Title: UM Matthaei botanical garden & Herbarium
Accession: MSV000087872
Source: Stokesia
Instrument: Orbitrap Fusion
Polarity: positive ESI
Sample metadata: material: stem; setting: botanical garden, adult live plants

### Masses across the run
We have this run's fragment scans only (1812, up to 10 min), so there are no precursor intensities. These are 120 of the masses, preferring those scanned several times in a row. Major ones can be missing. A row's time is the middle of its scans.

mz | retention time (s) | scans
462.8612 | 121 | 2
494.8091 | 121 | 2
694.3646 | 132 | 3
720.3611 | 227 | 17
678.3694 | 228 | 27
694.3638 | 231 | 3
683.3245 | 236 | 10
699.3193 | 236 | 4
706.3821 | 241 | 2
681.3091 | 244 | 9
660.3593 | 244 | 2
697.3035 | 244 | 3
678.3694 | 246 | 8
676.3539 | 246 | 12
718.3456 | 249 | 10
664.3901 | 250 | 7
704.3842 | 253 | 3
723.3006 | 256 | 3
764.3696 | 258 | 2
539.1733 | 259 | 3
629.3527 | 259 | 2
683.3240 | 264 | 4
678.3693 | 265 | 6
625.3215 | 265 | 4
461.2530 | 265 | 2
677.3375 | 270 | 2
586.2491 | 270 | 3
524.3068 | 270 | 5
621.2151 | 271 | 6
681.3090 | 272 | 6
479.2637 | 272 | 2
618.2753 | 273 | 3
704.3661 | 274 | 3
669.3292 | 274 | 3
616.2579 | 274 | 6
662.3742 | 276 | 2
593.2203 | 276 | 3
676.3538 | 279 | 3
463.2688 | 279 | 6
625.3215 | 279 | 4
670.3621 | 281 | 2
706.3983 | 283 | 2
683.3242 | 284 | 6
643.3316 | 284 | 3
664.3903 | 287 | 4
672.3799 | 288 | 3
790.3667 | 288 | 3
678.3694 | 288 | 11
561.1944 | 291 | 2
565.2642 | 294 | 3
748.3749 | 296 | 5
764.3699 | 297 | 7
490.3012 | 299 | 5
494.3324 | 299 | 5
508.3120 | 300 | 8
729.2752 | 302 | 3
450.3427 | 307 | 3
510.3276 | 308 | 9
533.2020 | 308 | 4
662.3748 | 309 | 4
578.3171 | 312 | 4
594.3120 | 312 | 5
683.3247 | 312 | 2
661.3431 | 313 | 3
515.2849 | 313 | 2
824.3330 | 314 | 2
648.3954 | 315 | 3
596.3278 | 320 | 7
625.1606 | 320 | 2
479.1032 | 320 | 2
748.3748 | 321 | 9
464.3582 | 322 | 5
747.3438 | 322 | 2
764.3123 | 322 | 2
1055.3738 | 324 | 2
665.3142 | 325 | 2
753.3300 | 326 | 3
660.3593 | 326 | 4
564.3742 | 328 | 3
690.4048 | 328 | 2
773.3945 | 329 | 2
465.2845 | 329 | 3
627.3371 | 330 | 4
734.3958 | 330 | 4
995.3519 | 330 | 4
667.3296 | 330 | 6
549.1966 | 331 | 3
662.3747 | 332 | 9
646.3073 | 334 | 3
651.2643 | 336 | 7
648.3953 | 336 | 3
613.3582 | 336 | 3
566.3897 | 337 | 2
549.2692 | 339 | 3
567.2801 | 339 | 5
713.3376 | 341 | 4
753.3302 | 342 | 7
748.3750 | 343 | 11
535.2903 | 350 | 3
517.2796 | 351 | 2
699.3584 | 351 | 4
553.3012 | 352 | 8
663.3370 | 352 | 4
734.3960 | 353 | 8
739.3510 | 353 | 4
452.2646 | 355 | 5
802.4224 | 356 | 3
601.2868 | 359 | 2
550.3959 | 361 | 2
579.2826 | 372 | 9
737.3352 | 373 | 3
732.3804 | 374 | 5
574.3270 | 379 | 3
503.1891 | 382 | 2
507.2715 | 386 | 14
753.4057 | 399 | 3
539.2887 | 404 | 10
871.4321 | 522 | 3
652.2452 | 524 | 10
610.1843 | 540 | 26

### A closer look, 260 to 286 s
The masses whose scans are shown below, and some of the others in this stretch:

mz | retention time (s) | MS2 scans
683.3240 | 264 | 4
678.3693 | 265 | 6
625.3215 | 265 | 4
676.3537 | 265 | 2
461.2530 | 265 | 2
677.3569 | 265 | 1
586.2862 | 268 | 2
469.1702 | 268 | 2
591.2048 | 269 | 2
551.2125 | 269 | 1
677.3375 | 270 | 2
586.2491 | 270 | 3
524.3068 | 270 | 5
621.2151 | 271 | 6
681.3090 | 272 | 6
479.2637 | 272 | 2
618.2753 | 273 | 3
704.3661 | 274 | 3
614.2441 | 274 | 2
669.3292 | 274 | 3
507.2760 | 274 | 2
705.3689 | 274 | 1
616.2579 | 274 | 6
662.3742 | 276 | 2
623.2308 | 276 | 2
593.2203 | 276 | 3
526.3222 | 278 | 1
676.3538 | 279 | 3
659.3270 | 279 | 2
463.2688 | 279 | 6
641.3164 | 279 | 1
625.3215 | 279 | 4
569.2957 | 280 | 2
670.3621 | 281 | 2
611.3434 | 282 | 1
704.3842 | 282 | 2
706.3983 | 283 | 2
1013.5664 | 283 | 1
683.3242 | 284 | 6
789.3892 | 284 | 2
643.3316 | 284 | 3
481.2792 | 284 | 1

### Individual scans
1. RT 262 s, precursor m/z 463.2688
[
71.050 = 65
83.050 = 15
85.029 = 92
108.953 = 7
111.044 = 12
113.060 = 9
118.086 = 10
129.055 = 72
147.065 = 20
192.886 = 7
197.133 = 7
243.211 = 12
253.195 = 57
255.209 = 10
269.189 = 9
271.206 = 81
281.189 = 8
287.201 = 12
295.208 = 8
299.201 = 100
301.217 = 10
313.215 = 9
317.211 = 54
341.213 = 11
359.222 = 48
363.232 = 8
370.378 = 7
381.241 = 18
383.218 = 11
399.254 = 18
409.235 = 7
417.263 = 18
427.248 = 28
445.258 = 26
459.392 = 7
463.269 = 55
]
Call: Composition C26H39O7+; not identified further. Confidence 1.00.
Peak formulas, by exact mass:
  463.269 C26H39O7+ precursor
  445.258 C26H37O6+ loss of H2O
  427.248 C26H35O5+ loss of 2 H2O
  417.263 C25H37O5+ loss of CH2O2
  399.254 C25H35O4+ loss of CH2O2 + H2O
  381.241 C25H33O3+
  363.232 C25H31O2+
  359.222 C22H31O4+
  341.213 C22H29O3+
  317.211 C20H29O3+
  313.215 C21H29O2+
  301.217 C20H29O2+
  299.201 C20H27O2+
  287.201 C19H27O2+
  281.189 C20H25O+
  271.206 C19H27O+
  269.189 C19H25O+
  253.195 C19H25+
  243.211 C18H27+
  197.133 C15H17+
  147.065 C6H11O4+
  129.055 C6H9O3+
  113.060 C6H9O2+
  111.044 C6H7O2+
  85.029 C4H5O2+
  83.050 C5H7O+
  71.050 C4H7O+

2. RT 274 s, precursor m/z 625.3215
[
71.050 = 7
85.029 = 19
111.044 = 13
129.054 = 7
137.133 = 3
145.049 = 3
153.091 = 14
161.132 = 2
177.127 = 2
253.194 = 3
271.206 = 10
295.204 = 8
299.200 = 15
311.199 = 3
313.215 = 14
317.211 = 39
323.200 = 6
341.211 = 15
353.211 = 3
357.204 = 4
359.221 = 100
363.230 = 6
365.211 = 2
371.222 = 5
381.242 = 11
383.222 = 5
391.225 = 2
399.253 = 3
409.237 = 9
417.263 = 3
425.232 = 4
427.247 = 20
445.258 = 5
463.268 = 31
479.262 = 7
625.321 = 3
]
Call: Likely formula C32H48O12 ([M+H]+, ion C32H49O12+). Confidence 0.84.
Peak formulas, by exact mass:
  625.321 C32H49O12+ precursor
  463.268 C26H39O7+
  445.258 C26H37O6+
  427.247 C26H35O5+
  383.222 C24H31O4+
  381.242 C25H33O3+
  371.222 C23H31O4+
  359.221 C22H31O4+
  341.211 C22H29O3+
  323.200 C22H27O2+
  317.211 C20H29O3+
  313.215 C21H29O2+
  299.200 C20H27O2+
  295.204 C21H27O+
  271.206 C19H27O+
  153.091 C9H13O2+
  129.054 C6H9O3+
  111.044 C6H7O2+
  85.029 C4H5O2+
  71.050 C4H7O+

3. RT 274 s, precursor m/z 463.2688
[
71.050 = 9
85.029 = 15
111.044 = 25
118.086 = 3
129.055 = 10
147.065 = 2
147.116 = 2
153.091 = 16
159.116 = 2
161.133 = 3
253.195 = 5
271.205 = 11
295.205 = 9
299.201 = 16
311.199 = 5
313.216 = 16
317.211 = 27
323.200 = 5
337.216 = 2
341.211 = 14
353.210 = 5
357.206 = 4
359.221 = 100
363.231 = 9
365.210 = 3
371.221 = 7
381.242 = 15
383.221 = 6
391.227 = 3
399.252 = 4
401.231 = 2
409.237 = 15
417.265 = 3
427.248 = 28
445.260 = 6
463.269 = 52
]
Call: Composition C26H39O7+; not identified further. Confidence 0.99.
Peak formulas, by exact mass:
  463.269 C26H39O7+ precursor
  445.260 C26H37O6+ loss of H2O
  427.248 C26H35O5+ loss of 2 H2O
  409.237 C26H33O4+ loss of 3 H2O
  383.221 C24H31O4+
  381.242 C25H33O3+
  371.221 C23H31O4+ loss of C3H8O3
  363.231 C25H31O2+
  359.221 C22H31O4+
  353.210 C23H29O3+
  341.211 C22H29O3+
  317.211 C20H29O3+
  313.216 C21H29O2+
  299.201 C20H27O2+
  295.205 C21H27O+
  271.205 C19H27O+
  253.195 C19H25+
  153.091 C9H13O2+
  129.055 C6H9O3+
  111.044 C6H7O2+
  85.029 C4H5O2+
  71.050 C4H7O+

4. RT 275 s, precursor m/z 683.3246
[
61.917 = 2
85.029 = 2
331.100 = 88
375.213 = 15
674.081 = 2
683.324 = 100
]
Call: Composition C32H52NaO14+; not identified further. Confidence 0.99.
Peak formulas, by exact mass:
  683.324 C32H52NaO14+ precursor
  331.100 C12H20NaO9+

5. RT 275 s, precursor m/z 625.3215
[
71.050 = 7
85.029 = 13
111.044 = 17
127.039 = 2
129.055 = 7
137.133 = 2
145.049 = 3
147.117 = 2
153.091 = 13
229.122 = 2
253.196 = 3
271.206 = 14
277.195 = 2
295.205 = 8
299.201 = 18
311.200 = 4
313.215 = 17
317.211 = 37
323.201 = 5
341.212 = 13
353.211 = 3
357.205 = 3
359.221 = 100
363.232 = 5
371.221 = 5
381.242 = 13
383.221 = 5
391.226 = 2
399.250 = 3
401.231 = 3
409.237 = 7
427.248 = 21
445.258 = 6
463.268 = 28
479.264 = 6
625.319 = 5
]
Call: Likely formula C32H48O12 ([M+H]+, ion C32H49O12+). Confidence 0.85.
Peak formulas, by exact mass:
  625.319 C32H49O12+ precursor
  479.264 C26H39O8+
  463.268 C26H39O7+
  445.258 C26H37O6+
  427.248 C26H35O5+
  383.221 C24H31O4+
  381.242 C25H33O3+
  371.221 C23H31O4+
  359.221 C22H31O4+
  341.212 C22H29O3+
  323.201 C22H27O2+
  317.211 C20H29O3+
  311.200 C21H27O2+
  299.201 C20H27O2+
  295.205 C21H27O+
  271.206 C19H27O+
  153.091 C9H13O2+
  129.055 C6H9O3+
  111.044 C6H7O2+
  85.029 C4H5O2+
  71.050 C4H7O+

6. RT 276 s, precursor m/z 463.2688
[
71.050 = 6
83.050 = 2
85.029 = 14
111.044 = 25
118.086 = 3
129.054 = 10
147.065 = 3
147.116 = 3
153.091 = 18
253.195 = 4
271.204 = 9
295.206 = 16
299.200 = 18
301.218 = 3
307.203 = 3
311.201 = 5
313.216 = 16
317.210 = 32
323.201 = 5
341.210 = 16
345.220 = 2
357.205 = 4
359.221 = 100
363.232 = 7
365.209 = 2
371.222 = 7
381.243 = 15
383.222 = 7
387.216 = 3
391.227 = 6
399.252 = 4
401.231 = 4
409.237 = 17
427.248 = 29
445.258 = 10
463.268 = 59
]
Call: Composition C26H39O7+; not identified further. Confidence 0.99. Likely class: Prenol lipids.
Peak formulas, by exact mass:
  463.268 C26H39O7+ precursor
  445.258 C26H37O6+ loss of H2O
  427.248 C26H35O5+ loss of 2 H2O
  409.237 C26H33O4+ loss of 3 H2O
  391.227 C26H31O3+
  383.222 C24H31O4+
  381.243 C25H33O3+
  371.222 C23H31O4+ loss of C3H8O3
  363.232 C25H31O2+
  359.221 C22H31O4+
  341.210 C22H29O3+
  317.210 C20H29O3+
  313.216 C21H29O2+
  311.201 C21H27O2+
  299.200 C20H27O2+
  295.206 C21H27O+
  253.195 C19H25+
  153.091 C9H13O2+
  129.054 C6H9O3+
  111.044 C6H7O2+
  85.029 C4H5O2+
  71.050 C4H7O+

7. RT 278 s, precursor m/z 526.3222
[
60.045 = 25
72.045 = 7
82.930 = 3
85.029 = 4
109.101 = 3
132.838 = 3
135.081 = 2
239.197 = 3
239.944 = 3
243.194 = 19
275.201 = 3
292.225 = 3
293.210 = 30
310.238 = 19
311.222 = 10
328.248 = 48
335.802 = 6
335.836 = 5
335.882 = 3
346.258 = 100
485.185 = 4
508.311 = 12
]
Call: Best ion formula, uncertain: C24H48NO11+. Confidence 0.90.
Peak formulas, by exact mass:
  508.311 C24H46NO10+ loss of H2O
  346.258 C18H36NO5+
  328.248 C18H34NO4+
  72.045 C3H6NO+
  60.045 C2H6NO+
Ranked candidates for C24H47NO11 [M+H]+:
  CCCCCCCCCCCCNC(=O)C(O)C(O)C(OC1OC(CO)C(O)C(O)C1O)C(O)CO (0.06)
  CCCCCCCCCCCCNC1(CO)OC(OC2C(CO)OC(O)C(O)C2O)C(O)C(O)C1O (0.05)
  CCCCCCCCCCCCC1(CO)OC(OC2C(CO)OC(O)C(O)C2O)C(O)C(O)C1(N)O (0.04)
  OCC1NC(C(O)CCCCCCCC(O)CCCCOC2OC(CO)C(O)C(O)C2O)C(O)C1O (in silico) (0.03)
  something else (0.82)

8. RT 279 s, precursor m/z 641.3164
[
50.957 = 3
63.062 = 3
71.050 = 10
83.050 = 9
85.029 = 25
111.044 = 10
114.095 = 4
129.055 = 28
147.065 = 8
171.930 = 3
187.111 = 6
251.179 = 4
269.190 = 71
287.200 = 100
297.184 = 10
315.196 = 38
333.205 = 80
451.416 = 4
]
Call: Likely formula C32H48O13 ([M+H]+, ion C32H49O13+). Confidence 0.87.
Peak formulas, by exact mass:
  333.205 C20H29O4+
  315.196 C20H27O3+
  297.184 C20H25O2+
  287.200 C19H27O2+
  269.190 C19H25O+
  251.179 C19H23+
  187.111 C13H15O+
  147.065 C6H11O4+
  129.055 C6H9O3+
  111.044 C6H7O2+
  85.029 C4H5O2+
  83.050 C5H7O+
  71.050 C4H7O+

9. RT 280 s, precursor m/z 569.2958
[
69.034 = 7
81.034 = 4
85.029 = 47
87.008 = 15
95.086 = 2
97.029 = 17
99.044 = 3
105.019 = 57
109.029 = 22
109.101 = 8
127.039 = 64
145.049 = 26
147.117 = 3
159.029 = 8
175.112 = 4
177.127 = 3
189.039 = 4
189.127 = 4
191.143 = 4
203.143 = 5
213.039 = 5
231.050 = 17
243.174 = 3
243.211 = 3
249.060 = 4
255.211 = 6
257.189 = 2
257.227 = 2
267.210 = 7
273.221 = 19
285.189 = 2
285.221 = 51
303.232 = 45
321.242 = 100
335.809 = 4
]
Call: Likely formula C29H44O11 ([M+H]+, ion C29H45O11+). Confidence 0.97.
Peak formulas, by exact mass:
  321.242 C20H33O3+
  303.232 C20H31O2+
  285.221 C20H29O+
  273.221 C19H29O+
  267.210 C20H27+
  255.211 C19H27+
  231.050 C9H11O7+
  213.039 C9H9O6+
  203.143 C14H19O+
  159.029 C6H7O5+
  145.049 C6H9O4+
  127.039 C6H7O3+
  109.101 C8H13+
  109.029 C6H5O2+
  105.019 C3H5O4+
  97.029 C5H5O2+
  87.008 C3H3O3+
  85.029 C4H5O2+
  69.034 C4H5O+

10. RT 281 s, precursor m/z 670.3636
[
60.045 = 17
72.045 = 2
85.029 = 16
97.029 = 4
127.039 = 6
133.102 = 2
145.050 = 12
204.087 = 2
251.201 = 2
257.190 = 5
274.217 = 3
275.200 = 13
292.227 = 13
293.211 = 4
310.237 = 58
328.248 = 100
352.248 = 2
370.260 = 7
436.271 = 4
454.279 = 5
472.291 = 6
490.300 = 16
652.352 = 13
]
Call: [M+H]+ of C30H55NO15; a weak lead is O=C(CCCCCCCCCC1NC(CO)C(O)C1OC1OC(CO)C(O)C(O)C1O)CCCOC1OC(CO)C(O)C(O)C1O or something close to it. Confidence 0.50.
Peak formulas, by exact mass:
  652.352 C30H54NO14+ loss of H2O
  490.300 C24H44NO9+
  472.291 C24H42NO8+
  370.260 C20H36NO5+
  328.248 C18H34NO4+
  310.237 C18H32NO3+
  292.227 C18H30NO2+
  275.200 C18H27O2+
  257.190 C18H25O+
  145.050 C6H9O4+
  127.039 C6H7O3+
  85.029 C4H5O2+
  60.045 C2H6NO+
Ranked candidates for C30H55NO15 [M+H]+:
  O=C(CCCCCCCCCC1NC(CO)C(O)C1OC1OC(CO)C(O)C(O)C1O)CCCOC1OC(CO)C(O)C(O)C1O (0.17)
  something else (0.83)

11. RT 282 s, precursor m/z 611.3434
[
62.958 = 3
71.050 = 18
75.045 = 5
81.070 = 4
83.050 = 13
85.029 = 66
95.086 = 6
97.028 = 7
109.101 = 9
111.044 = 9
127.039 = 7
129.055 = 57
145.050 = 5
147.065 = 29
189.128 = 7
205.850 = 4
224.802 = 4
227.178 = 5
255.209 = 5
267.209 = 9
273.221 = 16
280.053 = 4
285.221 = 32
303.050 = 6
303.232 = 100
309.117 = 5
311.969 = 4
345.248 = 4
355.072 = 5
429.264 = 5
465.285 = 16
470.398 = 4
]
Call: Likely formula C32H50O11 ([M+H]+, ion C32H51O11+). Confidence 0.78.
Peak formulas, by exact mass:
  465.285 C26H41O7+
  429.264 C26H37O5+
  303.232 C20H31O2+
  303.050 C15H11O7+
  285.221 C20H29O+
  273.221 C19H29O+
  189.128 C13H17O+
  147.065 C6H11O4+
  145.050 C6H9O4+
  129.055 C6H9O3+
  127.039 C6H7O3+
  111.044 C6H7O2+
  109.101 C8H13+
  97.028 C5H5O2+
  95.086 C7H11+
  85.029 C4H5O2+
  83.050 C5H7O+
  81.070 C6H9+
  75.045 C3H7O2+
  71.050 C4H7O+
Ranked candidates for C32H50O11 [M+H]+:
  linifolioside, C=CC1(C)C=C2C(=O)CC3C(C)(C)C(OC4OC(CO)C(O)C(O)C4OC4OC(C)C(O)C(O)C4O)CCC3(C)C2CC1 (0.13)
  CC1=C(CCc2ccoc2)C2(C)CCC(OC3OC(CO)C(O)C(O)C3OC3OC(C)C(O)C(O)C3O)C(C)(C)C2CC1 (0.07)
  something else (0.80)

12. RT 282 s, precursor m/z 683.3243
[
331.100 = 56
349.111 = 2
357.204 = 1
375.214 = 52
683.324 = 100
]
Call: Likely formula C32H52O14 ([M+Na]+, ion C32H52NaO14+). Confidence 1.00. Likely class: Prenol lipids.
Peak formulas, by exact mass:
  683.324 C32H52NaO14+ precursor
  375.214 C20H32NaO5+
  349.111 C12H22NaO10+
  331.100 C12H20NaO9+

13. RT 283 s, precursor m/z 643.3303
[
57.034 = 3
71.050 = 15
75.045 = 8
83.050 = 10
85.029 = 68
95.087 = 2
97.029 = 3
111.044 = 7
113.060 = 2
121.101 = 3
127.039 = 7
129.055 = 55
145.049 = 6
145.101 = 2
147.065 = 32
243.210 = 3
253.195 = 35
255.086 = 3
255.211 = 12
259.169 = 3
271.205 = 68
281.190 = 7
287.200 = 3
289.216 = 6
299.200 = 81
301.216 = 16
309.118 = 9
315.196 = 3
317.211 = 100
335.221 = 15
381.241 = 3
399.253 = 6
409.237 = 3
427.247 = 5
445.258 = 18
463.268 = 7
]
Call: Likely formula C32H50O13 ([M+H]+, ion C32H51O13+). Confidence 0.87.
Peak formulas, by exact mass:
  463.268 C26H39O7+
  445.258 C26H37O6+
  399.253 C25H35O4+
  335.221 C20H31O4+
  317.211 C20H29O3+
  309.118 C12H21O9+
  301.216 C20H29O2+
  299.200 C20H27O2+
  289.216 C19H29O2+
  281.190 C20H25O+
  271.205 C19H27O+
  255.211 C19H27+
  253.195 C19H25+
  147.065 C6H11O4+
  145.049 C6H9O4+
  129.055 C6H9O3+
  127.039 C6H7O3+
  111.044 C6H7O2+
  85.029 C4H5O2+
  83.050 C5H7O+
  75.045 C3H7O2+
  71.050 C4H7O+

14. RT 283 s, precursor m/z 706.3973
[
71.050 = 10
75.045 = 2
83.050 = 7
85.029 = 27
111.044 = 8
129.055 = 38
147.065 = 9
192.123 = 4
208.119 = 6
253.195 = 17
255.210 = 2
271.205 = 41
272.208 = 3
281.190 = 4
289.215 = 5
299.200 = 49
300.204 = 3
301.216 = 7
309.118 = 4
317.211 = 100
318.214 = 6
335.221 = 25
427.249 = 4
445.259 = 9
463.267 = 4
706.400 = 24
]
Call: Likely formula C34H56O14 ([M+NH4]+, ion C34H60NO14+). Confidence 0.90.
Peak formulas, by exact mass:
  706.400 C34H60NO14+ precursor
  335.221 C20H31O4+
  317.211 C20H29O3+
  309.118 C12H21O9+
  301.216 C20H29O2+
  299.200 C20H27O2+
  289.215 C19H29O2+
  281.190 C20H25O+
  271.205 C19H27O+
  253.195 C19H25+
  208.119 C8H18NO5+
  192.123 C8H18NO4+
  147.065 C6H11O4+
  129.055 C6H9O3+
  111.044 C6H7O2+
  85.029 C4H5O2+
  83.050 C5H7O+
  71.050 C4H7O+

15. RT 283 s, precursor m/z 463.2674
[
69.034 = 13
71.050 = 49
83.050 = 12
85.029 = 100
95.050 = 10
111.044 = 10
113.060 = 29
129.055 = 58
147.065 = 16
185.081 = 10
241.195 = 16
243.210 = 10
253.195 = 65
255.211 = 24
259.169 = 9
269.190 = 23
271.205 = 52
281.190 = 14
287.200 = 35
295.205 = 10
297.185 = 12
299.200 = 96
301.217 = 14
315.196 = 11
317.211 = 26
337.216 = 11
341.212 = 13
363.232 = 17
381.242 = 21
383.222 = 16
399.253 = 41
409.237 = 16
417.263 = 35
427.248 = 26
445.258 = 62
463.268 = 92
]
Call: Composition C26H39O7+; not identified further. Confidence 1.00.
Peak formulas, by exact mass:
  463.268 C26H39O7+ precursor
  445.258 C26H37O6+ loss of H2O
  427.248 C26H35O5+ loss of 2 H2O
  417.263 C25H37O5+ loss of CH2O2
  409.237 C26H33O4+ loss of 3 H2O
  399.253 C25H35O4+ loss of CH2O2 + H2O
  383.222 C24H31O4+
  381.242 C25H33O3+
  363.232 C25H31O2+
  341.212 C22H29O3+
  337.216 C23H29O2+
  317.211 C20H29O3+
  315.196 C20H27O3+
  301.217 C20H29O2+
  299.200 C20H27O2+
  297.185 C20H25O2+
  295.205 C21H27O+
  287.200 C19H27O2+
  281.190 C20H25O+
  271.205 C19H27O+
  269.190 C19H25O+
  259.169 C17H23O2+
  255.211 C19H27+
  253.195 C19H25+
  243.210 C18H27+
  241.195 C18H25+
  185.081 C9H13O4+
  147.065 C6H11O4+
  129.055 C6H9O3+
  113.060 C6H9O2+
  111.044 C6H7O2+
  95.050 C6H7O+
  85.029 C4H5O2+
  83.050 C5H7O+
  71.050 C4H7O+
  69.034 C4H5O+

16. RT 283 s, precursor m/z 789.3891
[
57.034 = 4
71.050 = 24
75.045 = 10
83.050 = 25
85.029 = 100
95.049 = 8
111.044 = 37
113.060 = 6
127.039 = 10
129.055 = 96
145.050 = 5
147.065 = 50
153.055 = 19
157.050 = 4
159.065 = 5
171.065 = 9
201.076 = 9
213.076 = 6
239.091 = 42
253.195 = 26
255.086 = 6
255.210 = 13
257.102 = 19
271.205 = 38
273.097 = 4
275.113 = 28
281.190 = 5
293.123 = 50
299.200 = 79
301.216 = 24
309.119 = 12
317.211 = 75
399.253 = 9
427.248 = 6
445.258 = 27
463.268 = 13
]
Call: Likely formula C38H60O17 ([M+H]+, ion C38H61O17+). Confidence 0.96.
Peak formulas, by exact mass:
  463.268 C26H39O7+
  445.258 C26H37O6+
  427.248 C26H35O5+
  399.253 C25H35O4+
  317.211 C20H29O3+
  309.119 C12H21O9+
  301.216 C20H29O2+
  299.200 C20H27O2+
  293.123 C12H21O8+
  281.190 C20H25O+
  275.113 C12H19O7+
  273.097 C12H17O7+
  271.205 C19H27O+
  257.102 C12H17O6+
  255.210 C19H27+
  255.086 C12H15O6+
  253.195 C19H25+
  239.091 C12H15O5+
  213.076 C10H13O5+
  201.076 C9H13O5+
  171.065 C8H11O4+
  159.065 C7H11O4+
  157.050 C7H9O4+
  153.055 C8H9O3+
  147.065 C6H11O4+
  145.050 C6H9O4+
  129.055 C6H9O3+
  127.039 C6H7O3+
  113.060 C6H9O2+
  111.044 C6H7O2+
  95.049 C6H7O+
  85.029 C4H5O2+
  83.050 C5H7O+
  75.045 C3H7O2+
  71.050 C4H7O+
  57.034 C3H5O+

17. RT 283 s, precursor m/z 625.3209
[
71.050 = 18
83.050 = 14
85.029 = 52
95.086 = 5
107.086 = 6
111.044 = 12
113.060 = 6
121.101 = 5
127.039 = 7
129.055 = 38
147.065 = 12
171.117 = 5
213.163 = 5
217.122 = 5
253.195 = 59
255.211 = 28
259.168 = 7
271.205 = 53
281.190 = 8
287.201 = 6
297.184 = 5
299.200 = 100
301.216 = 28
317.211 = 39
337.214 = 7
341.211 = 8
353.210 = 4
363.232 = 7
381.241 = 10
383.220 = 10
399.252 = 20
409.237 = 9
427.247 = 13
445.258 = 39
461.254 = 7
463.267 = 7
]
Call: Comes out with scan 13, and the two masses fit one molecule, C32H50O13, as [M+H]+ there and [M+H-H2O]+ here. So this ion is probably C32H49O12+.
Peak formulas, by exact mass:
  463.267 C26H39O7+
  461.254 C26H37O7+
  445.258 C26H37O6+
  427.247 C26H35O5+
  399.252 C25H35O4+
  381.241 C25H33O3+
  353.210 C23H29O3+
  341.211 C22H29O3+
  317.211 C20H29O3+
  301.216 C20H29O2+
  299.200 C20H27O2+
  297.184 C20H25O2+
  287.201 C19H27O2+
  281.190 C20H25O+
  271.205 C19H27O+
  259.168 C17H23O2+
  255.211 C19H27+
  253.195 C19H25+
  217.122 C14H17O2+
  213.163 C16H21+
  171.117 C13H15+
  147.065 C6H11O4+
  129.055 C6H9O3+
  127.039 C6H7O3+
  121.101 C9H13+
  113.060 C6H9O2+
  111.044 C6H7O2+
  107.086 C8H11+
  95.086 C7H11+
  85.029 C4H5O2+
  83.050 C5H7O+
  71.050 C4H7O+

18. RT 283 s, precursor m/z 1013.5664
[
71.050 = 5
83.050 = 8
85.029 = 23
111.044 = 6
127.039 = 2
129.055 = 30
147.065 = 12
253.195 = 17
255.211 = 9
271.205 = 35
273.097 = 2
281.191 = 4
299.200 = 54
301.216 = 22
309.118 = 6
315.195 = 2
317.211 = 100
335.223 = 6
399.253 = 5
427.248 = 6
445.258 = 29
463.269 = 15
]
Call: Low-mass fragments fit 129.055 C6H9O3+, 111.044 C6H7O2+, 85.029 C4H5O2+, 83.050 C5H7O+. No confident formula. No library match.

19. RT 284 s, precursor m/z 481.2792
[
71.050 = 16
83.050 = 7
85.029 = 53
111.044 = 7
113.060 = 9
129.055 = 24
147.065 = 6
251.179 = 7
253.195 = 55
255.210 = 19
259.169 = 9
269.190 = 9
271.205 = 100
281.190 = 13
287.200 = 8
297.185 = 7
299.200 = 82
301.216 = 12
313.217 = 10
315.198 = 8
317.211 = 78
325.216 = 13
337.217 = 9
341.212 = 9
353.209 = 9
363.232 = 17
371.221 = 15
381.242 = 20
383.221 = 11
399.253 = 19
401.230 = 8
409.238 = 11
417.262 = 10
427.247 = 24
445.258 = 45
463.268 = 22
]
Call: Composition C26H41O8+; not identified further. Confidence 1.00.
Peak formulas, by exact mass:
  463.268 C26H39O7+ loss of H2O
  445.258 C26H37O6+ loss of 2 H2O
  427.247 C26H35O5+ loss of 3 H2O
  417.262 C25H37O5+ loss of CH2O2 + H2O
  409.238 C26H33O4+
  399.253 C25H35O4+
  383.221 C24H31O4+
  381.242 C25H33O3+
  371.221 C23H31O4+
  363.232 C25H31O2+
  337.217 C23H29O2+
  317.211 C20H29O3+
  313.217 C21H29O2+
  301.216 C20H29O2+
  299.200 C20H27O2+
  287.200 C19H27O2+
  271.205 C19H27O+
  269.190 C19H25O+
  259.169 C17H23O2+
  255.210 C19H27+
  253.195 C19H25+
  251.179 C19H23+
  147.065 C6H11O4+
  129.055 C6H9O3+
  113.060 C6H9O2+
  111.044 C6H7O2+
  85.029 C4H5O2+
  83.050 C5H7O+
  71.050 C4H7O+

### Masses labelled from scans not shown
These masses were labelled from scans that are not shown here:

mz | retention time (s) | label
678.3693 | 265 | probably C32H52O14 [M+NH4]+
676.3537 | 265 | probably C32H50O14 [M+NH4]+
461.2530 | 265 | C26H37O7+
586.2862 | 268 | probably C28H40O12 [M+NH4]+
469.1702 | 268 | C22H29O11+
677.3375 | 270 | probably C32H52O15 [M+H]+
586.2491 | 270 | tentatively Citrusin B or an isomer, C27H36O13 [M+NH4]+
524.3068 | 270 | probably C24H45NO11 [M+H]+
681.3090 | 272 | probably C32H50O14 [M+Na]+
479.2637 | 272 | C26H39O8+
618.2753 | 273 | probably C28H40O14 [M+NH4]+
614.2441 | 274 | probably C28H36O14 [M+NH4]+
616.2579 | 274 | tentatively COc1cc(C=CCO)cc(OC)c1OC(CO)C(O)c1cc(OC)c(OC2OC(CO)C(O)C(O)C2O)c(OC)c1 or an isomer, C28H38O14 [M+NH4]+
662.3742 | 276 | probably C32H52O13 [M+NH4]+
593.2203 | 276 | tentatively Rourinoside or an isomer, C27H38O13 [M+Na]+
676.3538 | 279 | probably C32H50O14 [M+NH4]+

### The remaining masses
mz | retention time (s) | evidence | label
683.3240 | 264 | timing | probably [M+Na]+ of the molecule that gives 678.3693 (C32H52O14)
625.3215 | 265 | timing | probably [M+H-2H2O]+ of the molecule that gives 678.3693 (C32H52O14)
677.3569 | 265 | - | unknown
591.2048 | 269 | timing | probably [M+Na]+ of the molecule that gives 586.2491 (tentatively Citrusin B or an isomer)
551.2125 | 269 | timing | probably [M+H-H2O]+ of the molecule that gives 586.2491 (tentatively Citrusin B or an isomer)
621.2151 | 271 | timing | probably [M+Na]+ of the molecule that gives 616.2579 (C28H38O14)
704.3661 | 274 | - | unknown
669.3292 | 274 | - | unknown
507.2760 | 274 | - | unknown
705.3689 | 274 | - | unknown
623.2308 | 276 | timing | probably [M+Na]+ of the molecule that gives 618.2753 (C28H40O14)
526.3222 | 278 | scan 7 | tentatively C24H48NO11+
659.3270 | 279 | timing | probably [M+H]+ of the molecule that gives 676.3538 (C32H50O14)
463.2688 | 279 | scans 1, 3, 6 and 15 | C26H39O7+
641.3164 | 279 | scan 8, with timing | probably [M+H-H2O]+ of the molecule that gives 676.3538 (C32H50O14)
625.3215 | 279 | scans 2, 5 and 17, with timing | probably [M+H-H2O]+ of the molecule that gives 643.3316 (C32H50O13)
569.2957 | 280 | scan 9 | probably C29H44O11 [M+H]+
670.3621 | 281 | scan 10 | tentatively O=C(CCCCCCCCCC1NC(CO)C(O)C1OC1OC(CO)C(O)C(O)C1O)CCCOC1OC(CO)C(O)C(O)C1O or an isomer, C30H55NO15 [M+H]+
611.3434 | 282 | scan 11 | probably C32H50O11 [M+H]+
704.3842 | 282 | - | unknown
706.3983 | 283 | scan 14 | probably C34H56O14 [M+NH4]+
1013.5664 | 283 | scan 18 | unknown
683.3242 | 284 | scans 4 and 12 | probably C32H52O14 [M+Na]+
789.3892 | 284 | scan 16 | probably C38H60O17 [M+H]+
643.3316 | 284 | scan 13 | probably C32H50O13 [M+H]+
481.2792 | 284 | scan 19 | C26H41O8+

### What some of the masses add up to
- At 265 s, 3 masses probably come from one molecule, C32H52O14: 678.3693 [M+NH4]+, 683.3240 [M+Na]+ and 625.3215 [M+H-2H2O]+.
- At 270 s, 3 masses probably come from one molecule, tentatively Citrusin B or an isomer (C27H36O13): 586.2491 [M+NH4]+, 591.2048 [M+Na]+ and 551.2125 [M+H-H2O]+.
- At 273 s, 2 masses probably come from one molecule, C28H40O14: 618.2753 [M+NH4]+ and 623.2308 [M+Na]+.
- At 274 s, 2 masses probably come from one molecule, tentatively COc1cc(C=CCO)cc(OC)c1OC(CO)C(O)c1cc(OC)c(OC2OC(CO)C(O)C(O)C2O)c(OC)c1 or an isomer (C28H38O14): 616.2579 [M+NH4]+ and 621.2151 [M+Na]+.
- At 279 s, 3 masses probably come from one molecule, C32H50O14: 676.3538 [M+NH4]+, 659.3270 [M+H]+ and 641.3164 [M+H-H2O]+.
- At 284 s, 2 masses probably come from one molecule, C32H50O13: 643.3316 [M+H]+ and 625.3215 [M+H-H2O]+.